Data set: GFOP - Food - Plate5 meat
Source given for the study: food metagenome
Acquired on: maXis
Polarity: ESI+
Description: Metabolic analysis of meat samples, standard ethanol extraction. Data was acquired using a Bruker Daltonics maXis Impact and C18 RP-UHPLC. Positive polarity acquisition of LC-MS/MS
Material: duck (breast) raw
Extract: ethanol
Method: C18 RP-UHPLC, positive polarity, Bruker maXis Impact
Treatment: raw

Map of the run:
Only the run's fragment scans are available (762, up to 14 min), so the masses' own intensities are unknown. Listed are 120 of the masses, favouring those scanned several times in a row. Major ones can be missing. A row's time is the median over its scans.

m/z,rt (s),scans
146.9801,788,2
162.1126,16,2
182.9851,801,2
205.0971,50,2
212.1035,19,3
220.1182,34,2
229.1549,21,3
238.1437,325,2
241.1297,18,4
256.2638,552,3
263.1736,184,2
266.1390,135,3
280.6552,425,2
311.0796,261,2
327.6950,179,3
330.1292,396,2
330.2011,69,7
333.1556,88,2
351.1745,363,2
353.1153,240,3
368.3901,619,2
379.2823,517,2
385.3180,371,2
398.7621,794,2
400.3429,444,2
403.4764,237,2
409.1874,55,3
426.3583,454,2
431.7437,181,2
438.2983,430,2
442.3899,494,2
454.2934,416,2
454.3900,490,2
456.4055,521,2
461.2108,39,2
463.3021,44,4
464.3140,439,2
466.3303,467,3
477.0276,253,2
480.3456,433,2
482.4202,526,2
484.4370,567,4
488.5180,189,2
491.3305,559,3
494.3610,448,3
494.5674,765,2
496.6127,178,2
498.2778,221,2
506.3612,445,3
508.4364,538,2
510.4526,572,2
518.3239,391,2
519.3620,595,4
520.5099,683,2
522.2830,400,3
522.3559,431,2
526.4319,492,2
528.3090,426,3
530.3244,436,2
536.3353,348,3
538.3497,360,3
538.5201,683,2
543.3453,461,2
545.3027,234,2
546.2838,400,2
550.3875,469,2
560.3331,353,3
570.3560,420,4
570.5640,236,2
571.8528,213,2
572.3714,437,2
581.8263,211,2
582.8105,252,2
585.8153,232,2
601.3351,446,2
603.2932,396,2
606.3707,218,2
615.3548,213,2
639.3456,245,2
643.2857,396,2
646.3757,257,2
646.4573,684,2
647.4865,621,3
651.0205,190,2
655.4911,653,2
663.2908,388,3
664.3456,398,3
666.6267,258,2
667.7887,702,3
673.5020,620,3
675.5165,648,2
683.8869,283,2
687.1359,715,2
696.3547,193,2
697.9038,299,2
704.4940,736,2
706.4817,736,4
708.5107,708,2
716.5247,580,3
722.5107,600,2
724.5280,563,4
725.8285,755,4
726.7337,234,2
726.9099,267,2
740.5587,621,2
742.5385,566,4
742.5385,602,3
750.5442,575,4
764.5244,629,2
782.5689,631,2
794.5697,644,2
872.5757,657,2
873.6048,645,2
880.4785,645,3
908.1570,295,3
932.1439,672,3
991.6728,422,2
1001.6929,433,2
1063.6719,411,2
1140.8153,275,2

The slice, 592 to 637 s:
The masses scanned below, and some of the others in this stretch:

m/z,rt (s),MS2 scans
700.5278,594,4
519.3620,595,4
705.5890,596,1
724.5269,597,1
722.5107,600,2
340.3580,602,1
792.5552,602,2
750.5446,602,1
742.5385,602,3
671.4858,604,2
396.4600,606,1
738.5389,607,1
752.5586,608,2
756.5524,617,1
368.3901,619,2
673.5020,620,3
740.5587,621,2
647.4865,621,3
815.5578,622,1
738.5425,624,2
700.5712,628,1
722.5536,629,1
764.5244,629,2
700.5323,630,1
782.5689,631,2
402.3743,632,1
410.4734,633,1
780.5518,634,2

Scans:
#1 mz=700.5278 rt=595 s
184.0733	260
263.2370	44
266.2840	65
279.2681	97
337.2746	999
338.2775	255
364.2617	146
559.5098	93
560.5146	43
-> The ion is C39H75NO7P+. (p = 1.00).
Fragment ions: 184.0733 C5H15NO4P+ | 263.2370 C18H31O+ | 266.2840 C18H36N+ | 279.2681 C19H35O+ | 337.2746 C21H37O3+ | 364.2617 C18H39NO4P+ | 559.5098 C37H67O3+

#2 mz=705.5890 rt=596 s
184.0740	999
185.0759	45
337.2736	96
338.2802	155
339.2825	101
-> sphingomyelin; SM 34:0;O2; C39H81N2O6P; [M+H]+.
Fragment ions: 184.0740 C5H15NO4P+ | 337.2736 C21H37O3+

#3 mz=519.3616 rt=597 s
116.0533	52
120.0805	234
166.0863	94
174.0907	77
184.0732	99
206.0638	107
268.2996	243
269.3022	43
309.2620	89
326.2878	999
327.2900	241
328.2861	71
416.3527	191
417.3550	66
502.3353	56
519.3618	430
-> Ion C30H51N2O3S+, likely [M+H]+ of C30H50N2O3S; structure open. (p = 0.99).
Fragment ions: 116.0533 C5H10NS+ | 120.0805 C8H10N+ | 166.0863 C9H12NO2+ | 174.0907 C11H12NO+ | 206.0638 C11H12NOS+ | 268.2996 C18H38N+ | 309.2620 C20H37S+ | 326.2878 C20H40NS+ | 416.3527 C27H46NO2+ | 502.3353 C30H48NO3S+ loss of NH3 | 519.3618 C30H51N2O3S+ (precursor)
Ranked candidates for C30H50N2O3S [M+H]+: CCCCCCCCC=CCCCCCCCCNC(CS)C(=O)NC(Cc1ccccc1)C(=O)O (in silico): 0.13 | CCCCCCCCCCCCCCCCCC1NC(C(=O)NC(Cc2ccccc2)C(=O)O)CS1 (in silico): 0.07 | not listed: 0.80

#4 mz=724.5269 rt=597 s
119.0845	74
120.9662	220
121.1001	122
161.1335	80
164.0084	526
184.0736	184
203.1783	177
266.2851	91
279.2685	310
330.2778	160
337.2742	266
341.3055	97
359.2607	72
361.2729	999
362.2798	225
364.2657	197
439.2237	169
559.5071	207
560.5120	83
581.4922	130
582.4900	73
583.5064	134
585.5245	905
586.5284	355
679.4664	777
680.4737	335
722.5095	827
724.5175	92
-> The ion is C41H75NO7P+.

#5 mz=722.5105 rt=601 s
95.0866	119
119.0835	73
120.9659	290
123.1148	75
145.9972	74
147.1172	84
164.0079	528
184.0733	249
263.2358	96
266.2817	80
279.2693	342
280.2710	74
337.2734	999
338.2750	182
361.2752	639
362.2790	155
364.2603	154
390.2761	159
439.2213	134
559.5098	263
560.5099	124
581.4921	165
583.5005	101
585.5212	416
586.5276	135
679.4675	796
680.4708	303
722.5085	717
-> Tentative composition C39H74NNaO7P+. (p = 0.89).
Fragment ions: 145.9972 C2H6NNaO3P+ | 147.1172 C11H15+ | 164.0079 C2H8NNaO4P+ | 337.2734 C21H37O3+ | 439.2213 C21H37NaO6P+ | 559.5098 C37H67O3+ | 585.5212 C37H70NaO3+ | 679.4675 C37H69NaO7P+ loss of C2H5N | 722.5085 C39H74NNaO7P+ (precursor)

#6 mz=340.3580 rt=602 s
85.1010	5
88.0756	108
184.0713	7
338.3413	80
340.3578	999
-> Ion C22H46NO+, likely [M+H]+ of C22H45NO; structure open. (p = 0.97).
Fragment ions: 85.1010 C6H13+ | 88.0756 C4H10NO+ | 340.3578 C22H46NO+ (precursor)
Ranked candidates for C22H45NO [M+H]+: N-octadecylbutanamide, CCCCCCCCCCCCCCCCCCNC(=O)CCC: 0.11 | 4-octadecylmorpholine, CCCCCCCCCCCCCCCCCCN1CCOCC1: 0.06 | 2-methyl-N-octadecylpropanamide, CCCCCCCCCCCCCCCCCCNC(=O)C(C)C: 0.03 | not listed: 0.80

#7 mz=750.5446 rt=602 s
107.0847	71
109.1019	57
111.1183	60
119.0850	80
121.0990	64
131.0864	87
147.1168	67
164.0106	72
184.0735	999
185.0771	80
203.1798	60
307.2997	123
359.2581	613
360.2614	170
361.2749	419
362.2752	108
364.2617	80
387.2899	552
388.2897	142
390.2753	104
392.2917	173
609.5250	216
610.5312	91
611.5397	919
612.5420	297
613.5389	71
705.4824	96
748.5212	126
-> The ion is C43H77NO7P+. (p = 1.00). Likely class: Glycerophospholipids.
Fragment ions: 107.0847 C8H11+ | 109.1019 C8H13+ | 119.0850 C9H11+ | 131.0864 C10H11+ | 147.1168 C11H15+ | 164.0106 C4H7NO4P+ | 184.0735 C5H15NO4P+ | 203.1798 C15H23+ | 307.2997 C21H39O+ | 359.2581 C23H35O3+ | 361.2749 C23H37O3+ | 364.2617 C18H39NO4P+ | 387.2899 C25H39O3+ | 390.2753 C20H41NO4P+ | 392.2917 C20H43NO4P+ | 609.5250 C41H69O3+ | 611.5397 C41H71O3+ | 705.4824 C41H70O7P+ loss of C2H7N

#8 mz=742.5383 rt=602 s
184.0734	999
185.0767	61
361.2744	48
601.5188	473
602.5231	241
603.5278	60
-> The ion is C41H77NO8P+. (p = 0.99).
Fragment ions: 184.0734 C5H15NO4P+ | 361.2744 C23H37O3+ | 601.5188 C39H69O4+

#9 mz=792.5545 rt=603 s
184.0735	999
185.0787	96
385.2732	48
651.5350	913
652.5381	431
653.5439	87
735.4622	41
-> The ion is C45H79NO8P+. (p = 0.97).
Fragment ions: 184.0735 C5H15NO4P+ | 385.2732 C25H37O3+ | 651.5350 C43H71O4+

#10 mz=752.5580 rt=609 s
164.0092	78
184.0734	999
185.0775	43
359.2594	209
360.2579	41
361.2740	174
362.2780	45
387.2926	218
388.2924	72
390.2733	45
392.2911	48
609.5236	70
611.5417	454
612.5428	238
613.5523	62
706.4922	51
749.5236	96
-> The ion is C43H79NO7P+. (p = 0.92). Likely class: Glycerophospholipids.
Fragment ions: 184.0734 C5H15NO4P+ | 359.2594 C23H35O3+ | 361.2740 C23H37O3+ | 387.2926 C28H37N+• | 392.2911 C20H43NO4P+ | 611.5417 C41H71O3+

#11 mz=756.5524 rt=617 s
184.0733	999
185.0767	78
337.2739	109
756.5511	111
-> [M+H]+ of PC 34:3, C42H78NO8P (rule-based lipid annotation).
Fragment ions: 184.0733 C5H15NO4P+ | 337.2739 C21H37O3+ | 756.5511 C42H79NO8P+ (precursor)

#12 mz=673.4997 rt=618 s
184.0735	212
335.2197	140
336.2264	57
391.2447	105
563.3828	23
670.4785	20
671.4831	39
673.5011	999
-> Candidate ion formulas, none certain: C39H70NaO7+ 0.12.

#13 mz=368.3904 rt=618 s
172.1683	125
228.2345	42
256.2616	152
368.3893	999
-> The ion is C24H50NO+. A better scan would help confirm this.

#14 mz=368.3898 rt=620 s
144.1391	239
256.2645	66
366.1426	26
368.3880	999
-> Ion C24H50NO+, likely [M+H]+ of C24H49NO; structure open. A better scan would help confirm this. (p = 0.88).
Fragment ions: 144.1391 C8H18NO+ | 368.3880 C24H50NO+ (precursor)
Ranked candidates for C24H49NO [M+H]+: N-octylhexadecanamide, CCCCCCCCCCCCCCCC(=O)NCCCCCCCC: 0.48 | N-dodecyldodecanamide, CCCCCCCCCCCCNC(=O)CCCCCCCCCCC: 0.07 | amylamine-C19:0, CCCCCCCCCCCCCCCCCCC(=O)NCCCCC: 0.06 | 14-methyl-N-octylpentadecanamide, CCCCCCCCNC(=O)CCCCCCCCCCCCC(C)C: 0.03 | not listed: 0.36

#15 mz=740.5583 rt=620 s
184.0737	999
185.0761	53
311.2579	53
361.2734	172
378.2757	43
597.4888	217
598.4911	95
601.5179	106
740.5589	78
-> ether phosphatidylcholine; PC O-34:4; C42H78NO7P; [M+H]+.
Fragment ions: 184.0737 C5H15NO4P+ | 311.2579 C19H35O3+ | 361.2734 C23H37O3+ | 378.2757 C19H41NO4P+ | 597.4888 C39H65O4+ | 601.5179 C39H69O4+ | 740.5589 C42H79NO7P+ (precursor)

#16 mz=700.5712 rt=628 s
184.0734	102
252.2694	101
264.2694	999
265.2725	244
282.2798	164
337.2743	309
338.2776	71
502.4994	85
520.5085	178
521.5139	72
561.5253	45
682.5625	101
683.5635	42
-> hexosylceramide; HexCer 18:1;O2/16:0; C40H77NO8; [M+H]+.
Fragment ions: 252.2694 C17H34N+ | 264.2694 C18H34N+ | 282.2798 C18H36NO+ | 337.2743 C21H37O3+ | 502.4994 C34H64NO+ | 520.5085 C34H66NO2+ | 561.5253 C37H69O3+ | 682.5625 C40H76NO7+ loss of H2O

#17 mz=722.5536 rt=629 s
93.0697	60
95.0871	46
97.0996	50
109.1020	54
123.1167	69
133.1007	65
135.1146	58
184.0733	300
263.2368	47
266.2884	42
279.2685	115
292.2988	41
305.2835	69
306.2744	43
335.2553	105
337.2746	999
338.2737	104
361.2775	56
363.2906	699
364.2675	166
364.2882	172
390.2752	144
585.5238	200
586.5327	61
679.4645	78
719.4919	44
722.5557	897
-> Comes out with scan 16, and the two masses fit one molecule, C40H77NO8, as [M+H]+ there and [M+Na]+ here. Likely the lipid HexCer 34:1;O2 (C40H77NO8, [M+Na]+). This ion alone may not settle the call. (p = 0.83).
Fragment ions: 93.0697 C7H9+ | 109.1020 C8H13+ | 123.1167 C9H15+ | 133.1007 C10H13+ | 263.2368 C18H31O+ | 279.2685 C19H35O+ | 292.2988 C20H38N+ | 305.2835 C21H37O+ | 335.2553 C19H36NaO3+ | 337.2746 C21H37O3+ | 363.2906 C23H39O3+ | 722.5557 C40H77NNaO8+ (precursor)

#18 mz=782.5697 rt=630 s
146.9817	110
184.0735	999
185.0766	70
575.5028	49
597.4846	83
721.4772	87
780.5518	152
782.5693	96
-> Tentative composition C44H81NO8P+. (p = 0.70).
Fragment ions: 184.0735 C5H15NO4P+ | 575.5028 C37H67O4+ | 597.4846 C32H70O7P+ | 782.5693 C44H81NO8P+ (precursor)

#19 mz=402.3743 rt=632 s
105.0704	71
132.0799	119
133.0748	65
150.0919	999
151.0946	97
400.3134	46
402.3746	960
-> Candidate ion formulas, none certain: C27H48NO+ 0.71. The first would be C27H47NO as [M+H]+. Under C27H48NO+: peaks explained: 150.0919 C9H12NO+, 132.0799 C9H10N+, 105.0704 C8H9+.

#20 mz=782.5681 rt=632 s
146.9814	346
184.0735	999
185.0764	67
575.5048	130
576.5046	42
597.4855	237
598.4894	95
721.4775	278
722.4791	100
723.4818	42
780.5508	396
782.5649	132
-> Tentative composition C44H81NO8P+. (p = 0.70).
Fragment ions: 184.0735 C5H15NO4P+ | 575.5048 C37H67O4+ | 782.5649 C44H81NO8P+ (precursor)

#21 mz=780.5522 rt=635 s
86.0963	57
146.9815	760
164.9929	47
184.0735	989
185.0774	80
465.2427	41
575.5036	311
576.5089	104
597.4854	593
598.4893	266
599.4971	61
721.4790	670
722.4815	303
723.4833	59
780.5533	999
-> Tentative composition C42H80NNaO8P+. (p = 0.62).
Fragment ions: 86.0963 C5H12N+ | 146.9815 C2H5NaO4P+ | 164.9929 C2H7NaO5P+ | 575.5036 C37H67O4+ | 721.4790 C39H71NaO8P+ loss of C3H9N | 780.5533 C42H80NNaO8P+ (precursor)

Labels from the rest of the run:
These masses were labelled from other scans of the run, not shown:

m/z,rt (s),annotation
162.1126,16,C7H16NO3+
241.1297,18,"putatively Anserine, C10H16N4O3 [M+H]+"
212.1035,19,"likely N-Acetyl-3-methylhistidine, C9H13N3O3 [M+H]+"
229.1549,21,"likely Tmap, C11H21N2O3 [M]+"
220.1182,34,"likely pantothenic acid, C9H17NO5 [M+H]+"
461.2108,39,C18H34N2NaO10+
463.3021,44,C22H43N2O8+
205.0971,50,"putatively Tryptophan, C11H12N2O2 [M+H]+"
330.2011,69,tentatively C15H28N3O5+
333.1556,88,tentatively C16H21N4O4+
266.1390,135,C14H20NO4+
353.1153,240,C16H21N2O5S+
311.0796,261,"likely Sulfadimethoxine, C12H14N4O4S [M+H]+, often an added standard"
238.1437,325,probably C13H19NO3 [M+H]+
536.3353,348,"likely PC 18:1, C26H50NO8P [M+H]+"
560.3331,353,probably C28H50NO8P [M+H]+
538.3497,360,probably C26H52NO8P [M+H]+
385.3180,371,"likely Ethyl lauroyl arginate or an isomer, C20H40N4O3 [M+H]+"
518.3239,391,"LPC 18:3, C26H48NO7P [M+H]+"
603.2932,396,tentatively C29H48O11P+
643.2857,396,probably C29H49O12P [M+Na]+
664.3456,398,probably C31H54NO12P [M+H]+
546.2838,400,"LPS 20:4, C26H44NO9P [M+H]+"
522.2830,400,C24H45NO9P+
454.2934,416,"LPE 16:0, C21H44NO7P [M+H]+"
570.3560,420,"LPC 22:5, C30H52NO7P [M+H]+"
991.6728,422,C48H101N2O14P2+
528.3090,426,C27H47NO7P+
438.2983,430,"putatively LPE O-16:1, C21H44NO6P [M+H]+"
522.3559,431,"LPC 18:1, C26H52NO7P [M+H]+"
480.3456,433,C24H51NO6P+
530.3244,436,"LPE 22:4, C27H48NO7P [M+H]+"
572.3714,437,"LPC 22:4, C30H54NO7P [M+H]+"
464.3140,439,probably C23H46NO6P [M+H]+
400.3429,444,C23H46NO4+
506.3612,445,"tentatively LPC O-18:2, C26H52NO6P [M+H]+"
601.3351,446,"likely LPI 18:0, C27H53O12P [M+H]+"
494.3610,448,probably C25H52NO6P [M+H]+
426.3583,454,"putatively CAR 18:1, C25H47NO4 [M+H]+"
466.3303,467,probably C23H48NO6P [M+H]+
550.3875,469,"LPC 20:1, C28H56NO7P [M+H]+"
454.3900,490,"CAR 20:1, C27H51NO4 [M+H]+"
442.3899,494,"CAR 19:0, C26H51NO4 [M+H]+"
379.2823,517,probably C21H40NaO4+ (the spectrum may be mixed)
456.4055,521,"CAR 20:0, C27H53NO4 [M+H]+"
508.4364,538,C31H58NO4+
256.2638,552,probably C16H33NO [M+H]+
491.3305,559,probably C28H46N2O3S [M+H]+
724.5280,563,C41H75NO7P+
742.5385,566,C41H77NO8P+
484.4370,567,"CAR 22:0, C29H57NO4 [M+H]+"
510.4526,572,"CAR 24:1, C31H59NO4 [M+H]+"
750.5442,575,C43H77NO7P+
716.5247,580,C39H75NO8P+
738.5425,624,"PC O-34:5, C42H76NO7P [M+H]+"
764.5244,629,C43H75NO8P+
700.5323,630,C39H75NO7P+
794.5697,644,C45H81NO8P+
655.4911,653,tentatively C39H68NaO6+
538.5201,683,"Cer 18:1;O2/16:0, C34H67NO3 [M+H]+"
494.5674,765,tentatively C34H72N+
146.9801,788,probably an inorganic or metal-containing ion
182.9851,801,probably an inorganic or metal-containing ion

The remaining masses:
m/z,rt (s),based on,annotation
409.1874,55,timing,probably [2M+H]+ of the molecule that gives 205.0971 (putatively Tryptophan)
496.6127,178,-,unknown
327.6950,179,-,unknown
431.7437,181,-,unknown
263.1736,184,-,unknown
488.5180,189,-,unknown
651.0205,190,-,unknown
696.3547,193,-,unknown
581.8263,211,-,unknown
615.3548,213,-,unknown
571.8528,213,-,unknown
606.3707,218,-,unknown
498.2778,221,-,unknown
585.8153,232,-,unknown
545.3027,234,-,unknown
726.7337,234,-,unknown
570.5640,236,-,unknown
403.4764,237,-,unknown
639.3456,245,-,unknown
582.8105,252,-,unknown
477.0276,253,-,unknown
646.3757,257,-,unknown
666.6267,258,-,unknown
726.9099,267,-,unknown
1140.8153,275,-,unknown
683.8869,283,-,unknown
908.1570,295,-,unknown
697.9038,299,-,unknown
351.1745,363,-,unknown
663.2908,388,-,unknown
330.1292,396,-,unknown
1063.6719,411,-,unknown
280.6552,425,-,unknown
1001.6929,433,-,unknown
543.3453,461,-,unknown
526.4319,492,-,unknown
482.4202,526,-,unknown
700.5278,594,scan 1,C39H75NO7P+
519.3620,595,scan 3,probably C30H50N2O3S [M+H]+
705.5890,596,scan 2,"SM 34:0;O2, C39H81N2O6P [M+H]+"
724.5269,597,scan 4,probably C41H75NO7P+
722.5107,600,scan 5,tentatively C39H74NNaO7P+
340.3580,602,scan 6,probably C22H45NO [M+H]+
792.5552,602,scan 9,C45H79NO8P+
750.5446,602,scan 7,C43H77NO7P+
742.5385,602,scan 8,C41H77NO8P+
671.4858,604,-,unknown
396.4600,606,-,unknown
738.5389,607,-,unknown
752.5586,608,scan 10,C43H79NO7P+
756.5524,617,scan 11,"PC 34:3, C42H78NO8P [M+H]+"
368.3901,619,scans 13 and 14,probably C24H49NO [M+H]+
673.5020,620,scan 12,unknown
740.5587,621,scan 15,"PC O-34:4, C42H78NO7P [M+H]+"
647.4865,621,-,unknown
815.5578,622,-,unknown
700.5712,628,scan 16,"HexCer 18:1;O2/16:0, C40H77NO8 [M+H]+"
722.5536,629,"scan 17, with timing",probably [M+Na]+ of the molecule that gives 700.5712 (HexCer 18:1;O2/16:0)
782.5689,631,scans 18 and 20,tentatively C44H81NO8P+
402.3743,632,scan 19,unknown
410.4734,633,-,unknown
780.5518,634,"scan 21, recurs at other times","tentatively C42H80NNaO8P+ (perhaps background, or a peak's tail)"
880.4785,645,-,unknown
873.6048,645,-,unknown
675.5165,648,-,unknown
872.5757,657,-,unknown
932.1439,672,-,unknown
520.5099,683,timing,probably [M+H-H2O]+ of the molecule that gives 538.5201 (Cer 18:1;O2/16:0)
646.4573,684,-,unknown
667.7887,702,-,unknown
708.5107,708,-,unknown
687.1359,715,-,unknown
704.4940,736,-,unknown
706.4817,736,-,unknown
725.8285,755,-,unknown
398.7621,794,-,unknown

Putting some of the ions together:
- At 50 s, 2 masses probably come from one molecule, putatively Tryptophan (C11H12N2O2): 205.0971 [M+H]+ and 409.1874 [2M+H]+.
- At 628 s, 2 masses probably come from one molecule, HexCer 18:1;O2/16:0 (C40H77NO8): 700.5712 [M+H]+ and 722.5536 [M+Na]+.
- At 683 s, 2 masses probably come from one molecule, Cer 18:1;O2/16:0 (C34H67NO3): 538.5201 [M+H]+ and 520.5099 [M+H-H2O]+.